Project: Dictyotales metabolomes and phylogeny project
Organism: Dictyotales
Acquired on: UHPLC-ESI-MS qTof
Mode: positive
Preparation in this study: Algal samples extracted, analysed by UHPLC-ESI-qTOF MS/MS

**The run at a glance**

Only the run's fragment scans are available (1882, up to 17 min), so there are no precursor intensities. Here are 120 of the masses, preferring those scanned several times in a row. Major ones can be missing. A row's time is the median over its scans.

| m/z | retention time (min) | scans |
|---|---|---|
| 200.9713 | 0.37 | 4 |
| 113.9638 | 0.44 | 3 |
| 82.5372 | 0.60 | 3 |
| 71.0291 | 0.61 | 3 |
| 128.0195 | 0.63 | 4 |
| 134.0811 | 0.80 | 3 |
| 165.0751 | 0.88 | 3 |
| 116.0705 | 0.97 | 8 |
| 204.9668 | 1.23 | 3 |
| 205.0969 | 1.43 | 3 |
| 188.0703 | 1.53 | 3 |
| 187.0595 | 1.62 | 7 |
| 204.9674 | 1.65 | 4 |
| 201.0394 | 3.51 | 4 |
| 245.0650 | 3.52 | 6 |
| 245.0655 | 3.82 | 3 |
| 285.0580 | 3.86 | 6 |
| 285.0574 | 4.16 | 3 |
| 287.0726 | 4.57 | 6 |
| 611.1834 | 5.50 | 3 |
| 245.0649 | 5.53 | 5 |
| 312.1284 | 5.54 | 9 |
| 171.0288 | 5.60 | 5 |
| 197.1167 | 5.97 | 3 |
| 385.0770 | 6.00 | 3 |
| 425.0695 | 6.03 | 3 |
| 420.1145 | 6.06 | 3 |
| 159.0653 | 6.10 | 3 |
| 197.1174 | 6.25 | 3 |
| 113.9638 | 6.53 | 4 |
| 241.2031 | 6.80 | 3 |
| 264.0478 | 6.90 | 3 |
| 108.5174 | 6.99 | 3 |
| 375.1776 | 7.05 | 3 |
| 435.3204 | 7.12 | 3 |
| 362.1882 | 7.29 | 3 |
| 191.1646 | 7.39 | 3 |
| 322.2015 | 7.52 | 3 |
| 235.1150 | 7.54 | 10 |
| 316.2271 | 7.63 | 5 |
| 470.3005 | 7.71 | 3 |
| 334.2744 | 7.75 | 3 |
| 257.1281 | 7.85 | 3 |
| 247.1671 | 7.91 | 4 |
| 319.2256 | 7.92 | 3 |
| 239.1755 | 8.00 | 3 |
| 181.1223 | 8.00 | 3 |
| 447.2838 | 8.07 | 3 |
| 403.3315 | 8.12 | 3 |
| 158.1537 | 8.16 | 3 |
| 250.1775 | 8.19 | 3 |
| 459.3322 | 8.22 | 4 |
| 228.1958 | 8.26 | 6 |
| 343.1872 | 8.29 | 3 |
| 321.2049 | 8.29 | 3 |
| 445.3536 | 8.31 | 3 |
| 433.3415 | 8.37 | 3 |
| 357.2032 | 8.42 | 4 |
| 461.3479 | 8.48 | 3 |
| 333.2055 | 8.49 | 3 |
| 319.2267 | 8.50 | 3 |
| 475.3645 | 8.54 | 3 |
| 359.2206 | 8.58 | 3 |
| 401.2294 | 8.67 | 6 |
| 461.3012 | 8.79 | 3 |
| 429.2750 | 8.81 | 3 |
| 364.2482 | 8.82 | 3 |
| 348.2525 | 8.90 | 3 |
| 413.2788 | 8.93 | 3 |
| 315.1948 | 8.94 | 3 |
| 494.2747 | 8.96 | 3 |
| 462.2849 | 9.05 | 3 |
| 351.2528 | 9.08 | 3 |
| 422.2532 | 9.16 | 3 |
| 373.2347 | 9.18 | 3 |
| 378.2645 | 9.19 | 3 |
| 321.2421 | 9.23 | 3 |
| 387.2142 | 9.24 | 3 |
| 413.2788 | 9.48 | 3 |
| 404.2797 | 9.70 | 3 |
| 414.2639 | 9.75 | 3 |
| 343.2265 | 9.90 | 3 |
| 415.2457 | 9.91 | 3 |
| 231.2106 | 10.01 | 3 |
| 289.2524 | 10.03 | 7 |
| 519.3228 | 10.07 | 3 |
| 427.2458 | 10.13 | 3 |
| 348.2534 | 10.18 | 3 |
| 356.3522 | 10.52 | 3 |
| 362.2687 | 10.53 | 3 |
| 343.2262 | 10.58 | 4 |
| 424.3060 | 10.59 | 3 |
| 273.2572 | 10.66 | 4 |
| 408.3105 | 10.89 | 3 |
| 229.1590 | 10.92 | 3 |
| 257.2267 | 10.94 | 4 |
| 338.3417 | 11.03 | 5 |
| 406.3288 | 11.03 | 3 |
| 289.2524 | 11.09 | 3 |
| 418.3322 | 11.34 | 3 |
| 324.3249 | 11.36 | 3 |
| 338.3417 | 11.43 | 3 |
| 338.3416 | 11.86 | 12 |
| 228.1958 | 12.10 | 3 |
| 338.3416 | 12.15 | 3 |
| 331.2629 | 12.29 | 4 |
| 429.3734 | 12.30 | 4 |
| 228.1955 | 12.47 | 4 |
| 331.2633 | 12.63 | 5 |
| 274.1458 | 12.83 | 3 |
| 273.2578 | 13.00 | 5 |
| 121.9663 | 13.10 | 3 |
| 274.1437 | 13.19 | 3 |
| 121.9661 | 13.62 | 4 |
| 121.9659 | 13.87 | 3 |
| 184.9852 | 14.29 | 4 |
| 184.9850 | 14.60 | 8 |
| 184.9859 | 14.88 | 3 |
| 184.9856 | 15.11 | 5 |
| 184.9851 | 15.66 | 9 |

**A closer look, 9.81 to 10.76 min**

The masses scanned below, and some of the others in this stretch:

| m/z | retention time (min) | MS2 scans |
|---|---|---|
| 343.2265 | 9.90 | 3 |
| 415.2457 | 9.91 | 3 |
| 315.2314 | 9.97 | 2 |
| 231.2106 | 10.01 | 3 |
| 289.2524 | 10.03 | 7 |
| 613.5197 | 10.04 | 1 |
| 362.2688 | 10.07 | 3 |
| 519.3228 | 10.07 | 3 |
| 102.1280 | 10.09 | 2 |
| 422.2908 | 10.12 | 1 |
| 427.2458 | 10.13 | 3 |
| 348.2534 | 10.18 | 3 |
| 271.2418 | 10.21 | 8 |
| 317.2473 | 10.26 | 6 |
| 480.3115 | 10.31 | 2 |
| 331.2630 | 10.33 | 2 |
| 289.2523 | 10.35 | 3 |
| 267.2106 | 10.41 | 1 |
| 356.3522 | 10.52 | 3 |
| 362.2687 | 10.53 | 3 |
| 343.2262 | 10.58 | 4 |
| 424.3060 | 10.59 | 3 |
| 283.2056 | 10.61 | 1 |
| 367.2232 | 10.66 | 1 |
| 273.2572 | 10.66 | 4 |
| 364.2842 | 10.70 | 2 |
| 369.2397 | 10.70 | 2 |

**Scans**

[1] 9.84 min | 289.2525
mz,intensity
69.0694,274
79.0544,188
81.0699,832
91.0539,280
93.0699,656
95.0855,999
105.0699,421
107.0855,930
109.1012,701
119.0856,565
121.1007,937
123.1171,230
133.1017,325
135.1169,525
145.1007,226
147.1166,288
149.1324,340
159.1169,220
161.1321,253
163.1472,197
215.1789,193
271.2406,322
Ion formula C20H33O+; adduct and structure open. (p = 1.00).
Peak formulas, by exact mass: 69.0694 = C5H9+; 79.0544 = C6H7+; 81.0699 = C6H9+; 91.0539 = C7H7+; 93.0699 = C7H9+; 95.0855 = C7H11+; 105.0699 = C8H9+; 107.0855 = C8H11+; 109.1012 = C8H13+; 119.0856 = C9H11+; 121.1007 = C9H13+; 123.1171 = C9H15+; 133.1017 = C10H13+; 135.1169 = C10H15+; 145.1007 = C11H13+; 147.1166 = C11H15+; 149.1324 = C11H17+; 159.1169 = C12H15+; 161.1321 = C12H17+; 163.1472 = C12H19+; 215.1789 = C16H23+; 271.2406 = C20H31+

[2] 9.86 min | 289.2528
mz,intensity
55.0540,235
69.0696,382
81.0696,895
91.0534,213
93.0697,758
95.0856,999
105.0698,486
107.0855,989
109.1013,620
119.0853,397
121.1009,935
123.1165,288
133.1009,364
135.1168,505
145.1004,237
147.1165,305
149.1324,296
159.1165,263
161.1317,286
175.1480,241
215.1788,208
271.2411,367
Ion formula C20H33O+; adduct and structure open. (p = 1.00).
Peak formulas, by exact mass: 55.0540 = C4H7+; 69.0696 = C5H9+; 81.0696 = C6H9+; 91.0534 = C7H7+; 93.0697 = C7H9+; 95.0856 = C7H11+; 105.0698 = C8H9+; 107.0855 = C8H11+; 109.1013 = C8H13+; 119.0853 = C9H11+; 121.1009 = C9H13+; 123.1165 = C9H15+; 133.1009 = C10H13+; 135.1168 = C10H15+; 145.1004 = C11H13+; 147.1165 = C11H15+; 149.1324 = C11H17+; 159.1165 = C12H15+; 161.1317 = C12H17+; 175.1480 = C13H19+; 215.1788 = C16H23+; 271.2411 = C20H31+

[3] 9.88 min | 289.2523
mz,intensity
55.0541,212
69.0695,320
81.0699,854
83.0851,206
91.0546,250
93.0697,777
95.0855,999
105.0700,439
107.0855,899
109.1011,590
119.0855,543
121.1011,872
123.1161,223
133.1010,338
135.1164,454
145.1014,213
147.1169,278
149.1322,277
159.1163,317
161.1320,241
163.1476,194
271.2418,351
Ion formula C20H33O+; adduct and structure open. (p = 1.00).
Peak formulas, by exact mass: 55.0541 = C4H7+; 69.0695 = C5H9+; 81.0699 = C6H9+; 83.0851 = C6H11+; 91.0546 = C7H7+; 93.0697 = C7H9+; 95.0855 = C7H11+; 105.0700 = C8H9+; 107.0855 = C8H11+; 109.1011 = C8H13+; 119.0855 = C9H11+; 121.1011 = C9H13+; 123.1161 = C9H15+; 133.1010 = C10H13+; 135.1164 = C10H15+; 145.1014 = C11H13+; 147.1169 = C11H15+; 149.1322 = C11H17+; 159.1163 = C12H15+; 161.1320 = C12H17+; 163.1476 = C12H19+; 271.2418 = C20H31+

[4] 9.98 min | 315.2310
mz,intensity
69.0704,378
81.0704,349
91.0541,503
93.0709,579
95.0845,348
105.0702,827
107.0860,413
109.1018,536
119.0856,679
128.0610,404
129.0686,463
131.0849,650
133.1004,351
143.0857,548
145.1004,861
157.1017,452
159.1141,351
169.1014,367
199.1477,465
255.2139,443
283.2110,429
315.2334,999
Ion formula C21H31O2+; adduct and structure open. (p = 1.00).
Peak formulas, by exact mass: 69.0704 = C5H9+; 81.0704 = C6H9+; 91.0541 = C7H7+; 95.0845 = C7H11+; 105.0702 = C8H9+; 107.0860 = C8H11+; 109.1018 = C8H13+; 119.0856 = C9H11+; 131.0849 = C10H11+; 133.1004 = C10H13+; 143.0857 = C11H11+; 145.1004 = C11H13+; 157.1017 = C12H13+; 169.1014 = C13H13+; 199.1477 = C15H19+; 315.2334 = precursor

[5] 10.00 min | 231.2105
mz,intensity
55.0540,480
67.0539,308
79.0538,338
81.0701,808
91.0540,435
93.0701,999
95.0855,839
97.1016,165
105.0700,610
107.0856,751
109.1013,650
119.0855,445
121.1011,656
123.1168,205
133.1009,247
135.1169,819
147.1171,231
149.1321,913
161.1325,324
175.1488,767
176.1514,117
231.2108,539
Ion formula C17H27+; adduct and structure open. (p = 1.00).
Peak formulas, by exact mass: 55.0540 = C4H7+; 67.0539 = C5H7+; 79.0538 = C6H7+; 81.0701 = C6H9+; 91.0540 = C7H7+; 93.0701 = C7H9+; 95.0855 = C7H11+; 97.1016 = C7H13+; 105.0700 = C8H9+; 107.0856 = C8H11+; 109.1013 = C8H13+; 119.0855 = C9H11+; 121.1011 = C9H13+; 123.1168 = C9H15+; 133.1009 = C10H13+; 135.1169 = C10H15+; 147.1171 = C11H15+; 149.1321 = C11H17+; 161.1325 = C12H17+; 175.1488 = C13H19+; 231.2108 = precursor

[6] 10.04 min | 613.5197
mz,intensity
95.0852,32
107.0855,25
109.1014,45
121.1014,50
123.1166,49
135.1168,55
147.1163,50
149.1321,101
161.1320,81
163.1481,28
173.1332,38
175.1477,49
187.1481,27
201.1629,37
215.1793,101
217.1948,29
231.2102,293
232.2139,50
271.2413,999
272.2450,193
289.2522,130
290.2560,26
Ion formula C40H69O4+; adduct and structure open. (p = 1.00).
Peak formulas, by exact mass: 109.1014 = C8H13+; 121.1014 = C9H13+; 123.1166 = C9H15+; 135.1168 = C10H15+; 147.1163 = C11H15+; 149.1321 = C11H17+; 161.1320 = C12H17+; 175.1477 = C13H19+; 215.1793 = C16H23+; 231.2102 = C17H27+; 271.2413 = C20H31+; 289.2522 = C20H33O+

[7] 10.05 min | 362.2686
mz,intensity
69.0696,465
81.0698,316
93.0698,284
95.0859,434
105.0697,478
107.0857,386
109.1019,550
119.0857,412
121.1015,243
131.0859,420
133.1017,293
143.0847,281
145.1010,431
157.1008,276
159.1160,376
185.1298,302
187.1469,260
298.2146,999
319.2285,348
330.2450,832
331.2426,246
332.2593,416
C22H36NO3+; most likely C22H35NO3 as [M+H]+. No structure assigned. (p = 0.79).
Peak formulas, by exact mass: 69.0696 = C5H9+; 81.0698 = C6H9+; 93.0698 = C7H9+; 95.0859 = C7H11+; 105.0697 = C8H9+; 107.0857 = C8H11+; 109.1019 = C8H13+; 119.0857 = C9H11+; 121.1015 = C9H13+; 131.0859 = C10H11+; 133.1017 = C10H13+; 143.0847 = C11H11+; 145.1010 = C11H13+; 157.1008 = C12H13+; 159.1160 = C12H15+; 319.2285 = C20H31O3+; 332.2593 = C21H34NO2+

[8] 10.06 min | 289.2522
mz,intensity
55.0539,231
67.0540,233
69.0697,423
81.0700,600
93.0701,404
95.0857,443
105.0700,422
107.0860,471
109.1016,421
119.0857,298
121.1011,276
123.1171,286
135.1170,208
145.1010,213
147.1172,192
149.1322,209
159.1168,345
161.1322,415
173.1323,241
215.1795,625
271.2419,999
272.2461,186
Ion formula C20H33O+; adduct and structure open. (p = 1.00).
Peak formulas, by exact mass: 55.0539 = C4H7+; 67.0540 = C5H7+; 69.0697 = C5H9+; 81.0700 = C6H9+; 93.0701 = C7H9+; 95.0857 = C7H11+; 105.0700 = C8H9+; 107.0860 = C8H11+; 109.1016 = C8H13+; 119.0857 = C9H11+; 121.1011 = C9H13+; 123.1171 = C9H15+; 135.1170 = C10H15+; 145.1010 = C11H13+; 147.1172 = C11H15+; 149.1322 = C11H17+; 159.1168 = C12H15+; 161.1322 = C12H17+; 173.1323 = C13H17+; 215.1795 = C16H23+; 271.2419 = C20H31+

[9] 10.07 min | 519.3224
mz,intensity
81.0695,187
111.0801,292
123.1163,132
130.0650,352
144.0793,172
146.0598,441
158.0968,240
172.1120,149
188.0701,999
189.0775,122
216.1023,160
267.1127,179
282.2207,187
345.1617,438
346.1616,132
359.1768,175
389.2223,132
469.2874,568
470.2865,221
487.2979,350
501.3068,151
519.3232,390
Losses from the precursor: CH4O to 487.2979. By mass alone: 172.1120 C12H14N+, 158.0968 C11H12N+, 130.0650 C9H8N+, 123.1163 C9H15+, 81.0695 C6H9+. Possible markers: 130.0650 (indole methylene). No formula scored well. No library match.

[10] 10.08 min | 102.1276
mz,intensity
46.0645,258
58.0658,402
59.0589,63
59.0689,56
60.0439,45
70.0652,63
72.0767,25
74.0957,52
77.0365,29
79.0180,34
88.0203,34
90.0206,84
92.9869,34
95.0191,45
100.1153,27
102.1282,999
C6H16N+; most likely C6H15N as [M+H]+. No structure assigned. (p = 0.92). Likely class: Organonitrogen compounds.
Candidates for C6H15N [M+H]+, with the chance of each: 0.51 Triethylamine, CCN(CC)CC; 0.49 something else
Peak formulas, by exact mass: 46.0645 = C2H8N+; 58.0658 = C3H8N+; 74.0957 = C4H12N+; 102.1282 = precursor

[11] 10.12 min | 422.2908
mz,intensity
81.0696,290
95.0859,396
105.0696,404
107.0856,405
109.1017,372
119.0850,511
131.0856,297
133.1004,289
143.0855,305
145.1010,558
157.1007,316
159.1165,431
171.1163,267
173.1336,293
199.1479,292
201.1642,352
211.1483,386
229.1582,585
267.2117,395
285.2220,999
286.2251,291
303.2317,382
C24H40NO5+; most likely C24H36O5 as [M+NH4]+. No structure assigned. (p = 0.99).
Peak formulas, by exact mass: 81.0696 = C6H9+; 95.0859 = C7H11+; 105.0696 = C8H9+; 107.0856 = C8H11+; 109.1017 = C8H13+; 119.0850 = C9H11+; 131.0856 = C10H11+; 133.1004 = C10H13+; 143.0855 = C11H11+; 145.1010 = C11H13+; 157.1007 = C12H13+; 159.1165 = C12H15+; 171.1163 = C13H15+; 199.1479 = C15H19+; 201.1642 = C15H21+; 211.1483 = C16H19+; 229.1582 = C16H21O+; 285.2220 = C20H29O+; 303.2317 = C20H31O2+

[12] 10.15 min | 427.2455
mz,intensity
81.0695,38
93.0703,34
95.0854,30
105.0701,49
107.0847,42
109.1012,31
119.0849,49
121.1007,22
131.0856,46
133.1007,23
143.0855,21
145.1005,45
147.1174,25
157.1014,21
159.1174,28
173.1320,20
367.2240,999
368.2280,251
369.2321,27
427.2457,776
Appears at about the same time as scan 11, and together they fit one molecule, C24H36O5, as [M+NH4]+ there and [M+Na]+ here. So this ion is probably C24H36NaO5+.
Candidates for C24H36O5 [M+Na]+, with the chance of each: 0.07 CC(=O)OC1C(C)=CC(O)CC(C)=CCCC(C)=CC=C(C(C)C)C1OC(C)=O; 0.06 CC(=O)OC1CC(C)=CC(=O)CC(C)C=CC2(C)CCC(C(C)(C)OC(C)=O)C12; 0.87 something else
Peak formulas, by exact mass: 105.0701 = C8H9+; 107.0847 = C8H11+; 119.0849 = C9H11+; 131.0856 = C10H11+; 145.1005 = C11H13+; 367.2240 = C22H32NaO3+

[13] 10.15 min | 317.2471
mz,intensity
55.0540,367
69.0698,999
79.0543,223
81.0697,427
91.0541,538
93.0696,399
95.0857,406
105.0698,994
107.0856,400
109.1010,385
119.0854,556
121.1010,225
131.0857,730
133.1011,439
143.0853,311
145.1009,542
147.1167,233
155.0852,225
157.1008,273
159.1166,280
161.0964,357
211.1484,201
Ion formula C21H33O2+; adduct and structure open. (p = 1.00).
Peak formulas, by exact mass: 55.0540 = C4H7+; 69.0698 = C5H9+; 79.0543 = C6H7+; 81.0697 = C6H9+; 91.0541 = C7H7+; 93.0696 = C7H9+; 95.0857 = C7H11+; 105.0698 = C8H9+; 107.0856 = C8H11+; 109.1010 = C8H13+; 119.0854 = C9H11+; 121.1010 = C9H13+; 131.0857 = C10H11+; 133.1011 = C10H13+; 143.0853 = C11H11+; 145.1009 = C11H13+; 147.1167 = C11H15+; 155.0852 = C12H11+; 157.1008 = C12H13+; 159.1166 = C12H15+; 161.0964 = C11H13O+

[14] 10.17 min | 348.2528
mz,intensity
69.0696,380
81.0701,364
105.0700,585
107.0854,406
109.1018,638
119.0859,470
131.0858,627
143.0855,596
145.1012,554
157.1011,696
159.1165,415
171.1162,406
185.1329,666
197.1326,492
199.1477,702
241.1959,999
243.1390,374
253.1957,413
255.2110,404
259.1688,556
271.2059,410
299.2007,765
C21H34NO3+; most likely C21H30O3 as [M+NH4]+. No structure assigned. (p = 0.95).
Peak formulas, by exact mass: 69.0696 = C5H9+; 81.0701 = C6H9+; 105.0700 = C8H9+; 107.0854 = C8H11+; 109.1018 = C8H13+; 119.0859 = C9H11+; 131.0858 = C10H11+; 143.0855 = C11H11+; 145.1012 = C11H13+; 157.1011 = C12H13+; 159.1165 = C12H15+; 171.1162 = C13H15+; 185.1329 = C14H17+; 199.1477 = C15H19+; 241.1959 = C18H25+; 253.1957 = C19H25+; 255.2110 = C19H27+; 259.1688 = C17H23O2+; 271.2059 = C19H27O+; 299.2007 = C20H27O2+

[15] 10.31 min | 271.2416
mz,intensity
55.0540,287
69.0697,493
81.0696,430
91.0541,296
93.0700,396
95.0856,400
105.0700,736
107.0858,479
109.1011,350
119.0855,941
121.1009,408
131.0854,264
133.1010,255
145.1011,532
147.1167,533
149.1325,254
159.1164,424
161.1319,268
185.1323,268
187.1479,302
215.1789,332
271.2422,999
Ion formula C20H31+; adduct and structure open. (p = 1.00).
Peak formulas, by exact mass: 55.0540 = C4H7+; 69.0697 = C5H9+; 81.0696 = C6H9+; 91.0541 = C7H7+; 93.0700 = C7H9+; 95.0856 = C7H11+; 105.0700 = C8H9+; 107.0858 = C8H11+; 109.1011 = C8H13+; 119.0855 = C9H11+; 121.1009 = C9H13+; 131.0854 = C10H11+; 133.1010 = C10H13+; 145.1011 = C11H13+; 147.1167 = C11H15+; 149.1325 = C11H17+; 159.1164 = C12H15+; 161.1319 = C12H17+; 185.1323 = C14H17+; 187.1479 = C14H19+; 215.1789 = C16H23+; 271.2422 = precursor

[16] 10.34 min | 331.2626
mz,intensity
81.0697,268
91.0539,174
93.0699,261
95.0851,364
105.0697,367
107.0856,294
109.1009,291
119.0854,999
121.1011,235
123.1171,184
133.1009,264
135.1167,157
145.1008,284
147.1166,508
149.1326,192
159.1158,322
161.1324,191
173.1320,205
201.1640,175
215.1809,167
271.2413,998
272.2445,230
Ion formula C22H35O2+; adduct and structure open. (p = 1.00).
Peak formulas, by exact mass: 81.0697 = C6H9+; 91.0539 = C7H7+; 93.0699 = C7H9+; 95.0851 = C7H11+; 105.0697 = C8H9+; 107.0856 = C8H11+; 109.1009 = C8H13+; 119.0854 = C9H11+; 121.1011 = C9H13+; 123.1171 = C9H15+; 133.1009 = C10H13+; 135.1167 = C10H15+; 145.1008 = C11H13+; 147.1166 = C11H15+; 149.1326 = C11H17+; 159.1158 = C12H15+; 161.1324 = C12H17+; 173.1320 = C13H17+; 201.1640 = C15H21+; 271.2413 = C20H31+

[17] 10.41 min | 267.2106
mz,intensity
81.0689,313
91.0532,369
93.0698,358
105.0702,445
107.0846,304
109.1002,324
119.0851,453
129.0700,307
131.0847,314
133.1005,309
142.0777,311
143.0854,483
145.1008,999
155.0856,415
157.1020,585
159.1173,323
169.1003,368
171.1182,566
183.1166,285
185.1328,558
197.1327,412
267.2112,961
Ion formula C20H27+; adduct and structure open. (p = 1.00).
Peak formulas, by exact mass: 81.0689 = C6H9+; 93.0698 = C7H9+; 105.0702 = C8H9+; 107.0846 = C8H11+; 119.0851 = C9H11+; 129.0700 = C10H9+; 131.0847 = C10H11+; 133.1005 = C10H13+; 142.0777 = C11H10+•; 143.0854 = C11H11+; 145.1008 = C11H13+; 155.0856 = C12H11+; 157.1020 = C12H13+; 159.1173 = C12H15+; 169.1003 = C13H13+; 183.1166 = C14H15+; 185.1328 = C14H17+; 197.1327 = C15H17+; 267.2112 = precursor

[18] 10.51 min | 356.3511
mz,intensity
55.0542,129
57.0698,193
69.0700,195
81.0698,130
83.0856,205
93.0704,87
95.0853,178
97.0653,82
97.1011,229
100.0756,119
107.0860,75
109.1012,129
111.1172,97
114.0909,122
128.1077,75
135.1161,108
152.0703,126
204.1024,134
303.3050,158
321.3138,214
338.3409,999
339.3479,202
Ion formula C22H46NO2+; adduct and structure open. (p = 0.98).
Peak formulas, by exact mass: 55.0542 = C4H7+; 57.0698 = C4H9+; 69.0700 = C5H9+; 81.0698 = C6H9+; 83.0856 = C6H11+; 93.0704 = C7H9+; 95.0853 = C7H11+; 97.0653 = C6H9O+; 97.1011 = C7H13+; 100.0756 = C5H10NO+; 107.0860 = C8H11+; 109.1012 = C8H13+; 111.1172 = C8H15+; 114.0909 = C6H12NO+; 128.1077 = C7H14NO+; 135.1161 = C10H15+; 303.3050 = C22H39+; 321.3138 = C22H41O+; 338.3409 = C22H44NO+

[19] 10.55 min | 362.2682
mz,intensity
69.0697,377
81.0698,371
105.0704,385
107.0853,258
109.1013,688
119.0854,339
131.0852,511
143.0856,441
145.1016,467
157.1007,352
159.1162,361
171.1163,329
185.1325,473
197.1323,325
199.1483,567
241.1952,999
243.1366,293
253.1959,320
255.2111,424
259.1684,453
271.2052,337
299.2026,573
Ion formula C22H36NO3+; adduct and structure open. (p = 1.00).
Peak formulas, by exact mass: 69.0697 = C5H9+; 81.0698 = C6H9+; 105.0704 = C8H9+; 107.0853 = C8H11+; 109.1013 = C8H13+; 119.0854 = C9H11+; 131.0852 = C10H11+; 143.0856 = C11H11+; 145.1016 = C11H13+; 157.1007 = C12H13+; 159.1162 = C12H15+; 171.1163 = C13H15+; 185.1325 = C14H17+; 197.1323 = C15H17+; 199.1483 = C15H19+; 241.1952 = C18H25+; 253.1959 = C19H25+; 255.2111 = C19H27+; 259.1684 = C17H23O2+; 271.2052 = C19H27O+

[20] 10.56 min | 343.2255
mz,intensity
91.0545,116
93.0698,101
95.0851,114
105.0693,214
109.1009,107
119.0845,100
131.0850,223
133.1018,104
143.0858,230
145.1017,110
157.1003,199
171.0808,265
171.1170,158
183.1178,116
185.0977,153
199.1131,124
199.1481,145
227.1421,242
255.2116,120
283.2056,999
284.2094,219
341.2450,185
Ion formula C22H31O3+; adduct and structure open. (p = 1.00).
Peak formulas, by exact mass: 91.0545 = C7H7+; 93.0698 = C7H9+; 95.0851 = C7H11+; 105.0693 = C8H9+; 109.1009 = C8H13+; 119.0845 = C9H11+; 131.0850 = C10H11+; 133.1018 = C10H13+; 143.0858 = C11H11+; 145.1017 = C11H13+; 157.1003 = C12H13+; 171.0808 = C12H11O+; 171.1170 = C13H15+; 183.1178 = C14H15+; 199.1481 = C15H19+; 227.1421 = C16H19O+; 255.2116 = C19H27+; 283.2056 = C20H27O+

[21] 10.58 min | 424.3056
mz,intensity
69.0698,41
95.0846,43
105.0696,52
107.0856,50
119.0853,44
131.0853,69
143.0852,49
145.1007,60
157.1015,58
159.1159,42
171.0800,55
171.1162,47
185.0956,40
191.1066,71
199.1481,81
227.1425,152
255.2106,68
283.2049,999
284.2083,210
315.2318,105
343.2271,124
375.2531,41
C24H42NO5+; most likely C24H38O5 as [M+NH4]+. No structure assigned. Some main peaks are unassigned, so the spectrum may be mixed.

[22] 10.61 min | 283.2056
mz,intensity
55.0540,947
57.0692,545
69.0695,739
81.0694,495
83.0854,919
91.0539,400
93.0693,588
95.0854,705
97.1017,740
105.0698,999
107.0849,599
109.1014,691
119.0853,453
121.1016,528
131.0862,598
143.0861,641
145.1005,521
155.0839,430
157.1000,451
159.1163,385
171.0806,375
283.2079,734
By mass alone: 159.1163 C12H15+, 145.1005 C11H13+, 143.0861 C11H11+, 131.0862 C10H11+, 121.1016 C9H13+, 119.0853 C9H11+, 109.1014 C8H13+, 107.0849 C8H11+, 105.0698 C8H9+, 97.1017 C7H13+, 95.0854 C7H11+, 93.0693 C7H9+, 91.0539 C7H7+, 83.0854 C6H11+, 81.0694 C6H9+, 69.0695 C5H9+, 57.0692 C4H9+, 55.0540 C4H7+. Possible markers: 91.0539 (benzyl or tropylium). No formula scored well. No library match.

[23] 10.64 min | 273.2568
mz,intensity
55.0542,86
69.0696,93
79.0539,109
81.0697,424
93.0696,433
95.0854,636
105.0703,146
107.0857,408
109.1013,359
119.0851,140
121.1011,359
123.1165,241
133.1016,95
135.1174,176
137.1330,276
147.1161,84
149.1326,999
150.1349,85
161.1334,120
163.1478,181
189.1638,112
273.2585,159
Ion formula C20H33+; adduct and structure open. (p = 1.00).
Peak formulas, by exact mass: 55.0542 = C4H7+; 69.0696 = C5H9+; 79.0539 = C6H7+; 81.0697 = C6H9+; 93.0696 = C7H9+; 95.0854 = C7H11+; 105.0703 = C8H9+; 107.0857 = C8H11+; 109.1013 = C8H13+; 119.0851 = C9H11+; 121.1011 = C9H13+; 123.1165 = C9H15+; 133.1016 = C10H13+; 135.1174 = C10H15+; 137.1330 = C10H17+; 147.1161 = C11H15+; 149.1326 = C11H17+; 161.1334 = C12H17+; 163.1478 = C12H19+; 189.1638 = C14H21+; 273.2585 = precursor

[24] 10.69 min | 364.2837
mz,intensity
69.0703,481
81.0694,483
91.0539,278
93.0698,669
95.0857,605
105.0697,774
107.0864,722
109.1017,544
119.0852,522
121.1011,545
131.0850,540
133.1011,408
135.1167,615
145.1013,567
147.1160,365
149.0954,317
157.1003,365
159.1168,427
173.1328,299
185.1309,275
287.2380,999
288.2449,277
C22H38NO3+; most likely C22H34O3 as [M+NH4]+. No structure assigned. (p = 0.93).
Peak formulas, by exact mass: 69.0703 = C5H9+; 81.0694 = C6H9+; 91.0539 = C7H7+; 93.0698 = C7H9+; 95.0857 = C7H11+; 105.0697 = C8H9+; 107.0864 = C8H11+; 109.1017 = C8H13+; 119.0852 = C9H11+; 121.1011 = C9H13+; 131.0850 = C10H11+; 133.1011 = C10H13+; 135.1167 = C10H15+; 145.1013 = C11H13+; 147.1160 = C11H15+; 149.0954 = C10H13O+; 157.1003 = C12H13+; 159.1168 = C12H15+; 173.1328 = C13H17+; 287.2380 = C20H31O+; 288.2449 = C20H32O+•

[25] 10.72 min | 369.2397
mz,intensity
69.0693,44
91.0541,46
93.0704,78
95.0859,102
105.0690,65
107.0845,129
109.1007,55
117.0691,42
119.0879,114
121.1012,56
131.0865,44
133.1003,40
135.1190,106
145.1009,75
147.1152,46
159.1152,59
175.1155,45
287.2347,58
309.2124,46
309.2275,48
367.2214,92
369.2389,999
Elutes with scan 24, and the two masses fit one molecule, C22H34O3, as [M+NH4]+ there and [M+Na]+ here. That would make the ion C22H34NaO3+.

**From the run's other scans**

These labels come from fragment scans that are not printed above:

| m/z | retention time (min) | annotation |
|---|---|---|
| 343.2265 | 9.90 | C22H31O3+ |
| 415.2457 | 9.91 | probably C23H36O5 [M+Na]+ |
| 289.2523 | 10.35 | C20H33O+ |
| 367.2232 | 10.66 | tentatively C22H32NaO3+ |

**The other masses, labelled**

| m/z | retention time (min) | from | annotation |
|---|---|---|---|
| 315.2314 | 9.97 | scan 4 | C21H31O2+ |
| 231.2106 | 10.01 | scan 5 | C17H27+ |
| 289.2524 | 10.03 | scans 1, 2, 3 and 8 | C20H33O+ |
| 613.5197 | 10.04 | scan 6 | C40H69O4+ |
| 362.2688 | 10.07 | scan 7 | probably C22H35NO3 [M+H]+ |
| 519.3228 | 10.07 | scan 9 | no label |
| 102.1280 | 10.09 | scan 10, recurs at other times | probably C6H15N [M+H]+ (perhaps background, or a peak's tail) |
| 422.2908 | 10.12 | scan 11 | probably C24H36O5 [M+NH4]+ |
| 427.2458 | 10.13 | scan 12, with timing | probably [M+Na]+ of the molecule that gives 422.2908 (C24H36O5) |
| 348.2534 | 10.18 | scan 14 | probably C21H30O3 [M+NH4]+ |
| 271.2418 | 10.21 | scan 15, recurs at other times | C20H31+ (perhaps background, or a peak's tail) |
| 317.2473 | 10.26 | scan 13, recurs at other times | C21H33O2+ (perhaps background, or a peak's tail) |
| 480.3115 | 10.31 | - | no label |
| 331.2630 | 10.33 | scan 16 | C22H35O2+ |
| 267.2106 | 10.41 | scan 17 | C20H27+ |
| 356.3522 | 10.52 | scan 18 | C22H46NO2+ |
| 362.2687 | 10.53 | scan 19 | C22H36NO3+ |
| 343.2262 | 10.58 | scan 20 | C22H31O3+ |
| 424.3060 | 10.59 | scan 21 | probably C24H38O5 [M+NH4]+ (the spectrum may be mixed) |
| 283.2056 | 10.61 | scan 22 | no label |
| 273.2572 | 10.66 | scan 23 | C20H33+ |
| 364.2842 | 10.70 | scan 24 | probably C22H34O3 [M+NH4]+ |
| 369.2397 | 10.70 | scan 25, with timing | probably [M+Na]+ of the molecule that gives 364.2842 (C22H34O3) |

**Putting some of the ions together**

- At 10.12 min, 2 masses probably come from one molecule, C24H36O5: 422.2908 [M+NH4]+ and 427.2458 [M+Na]+.
- At 10.70 min, 2 masses probably come from one molecule, C22H34O3: 364.2842 [M+NH4]+ and 369.2397 [M+Na]+.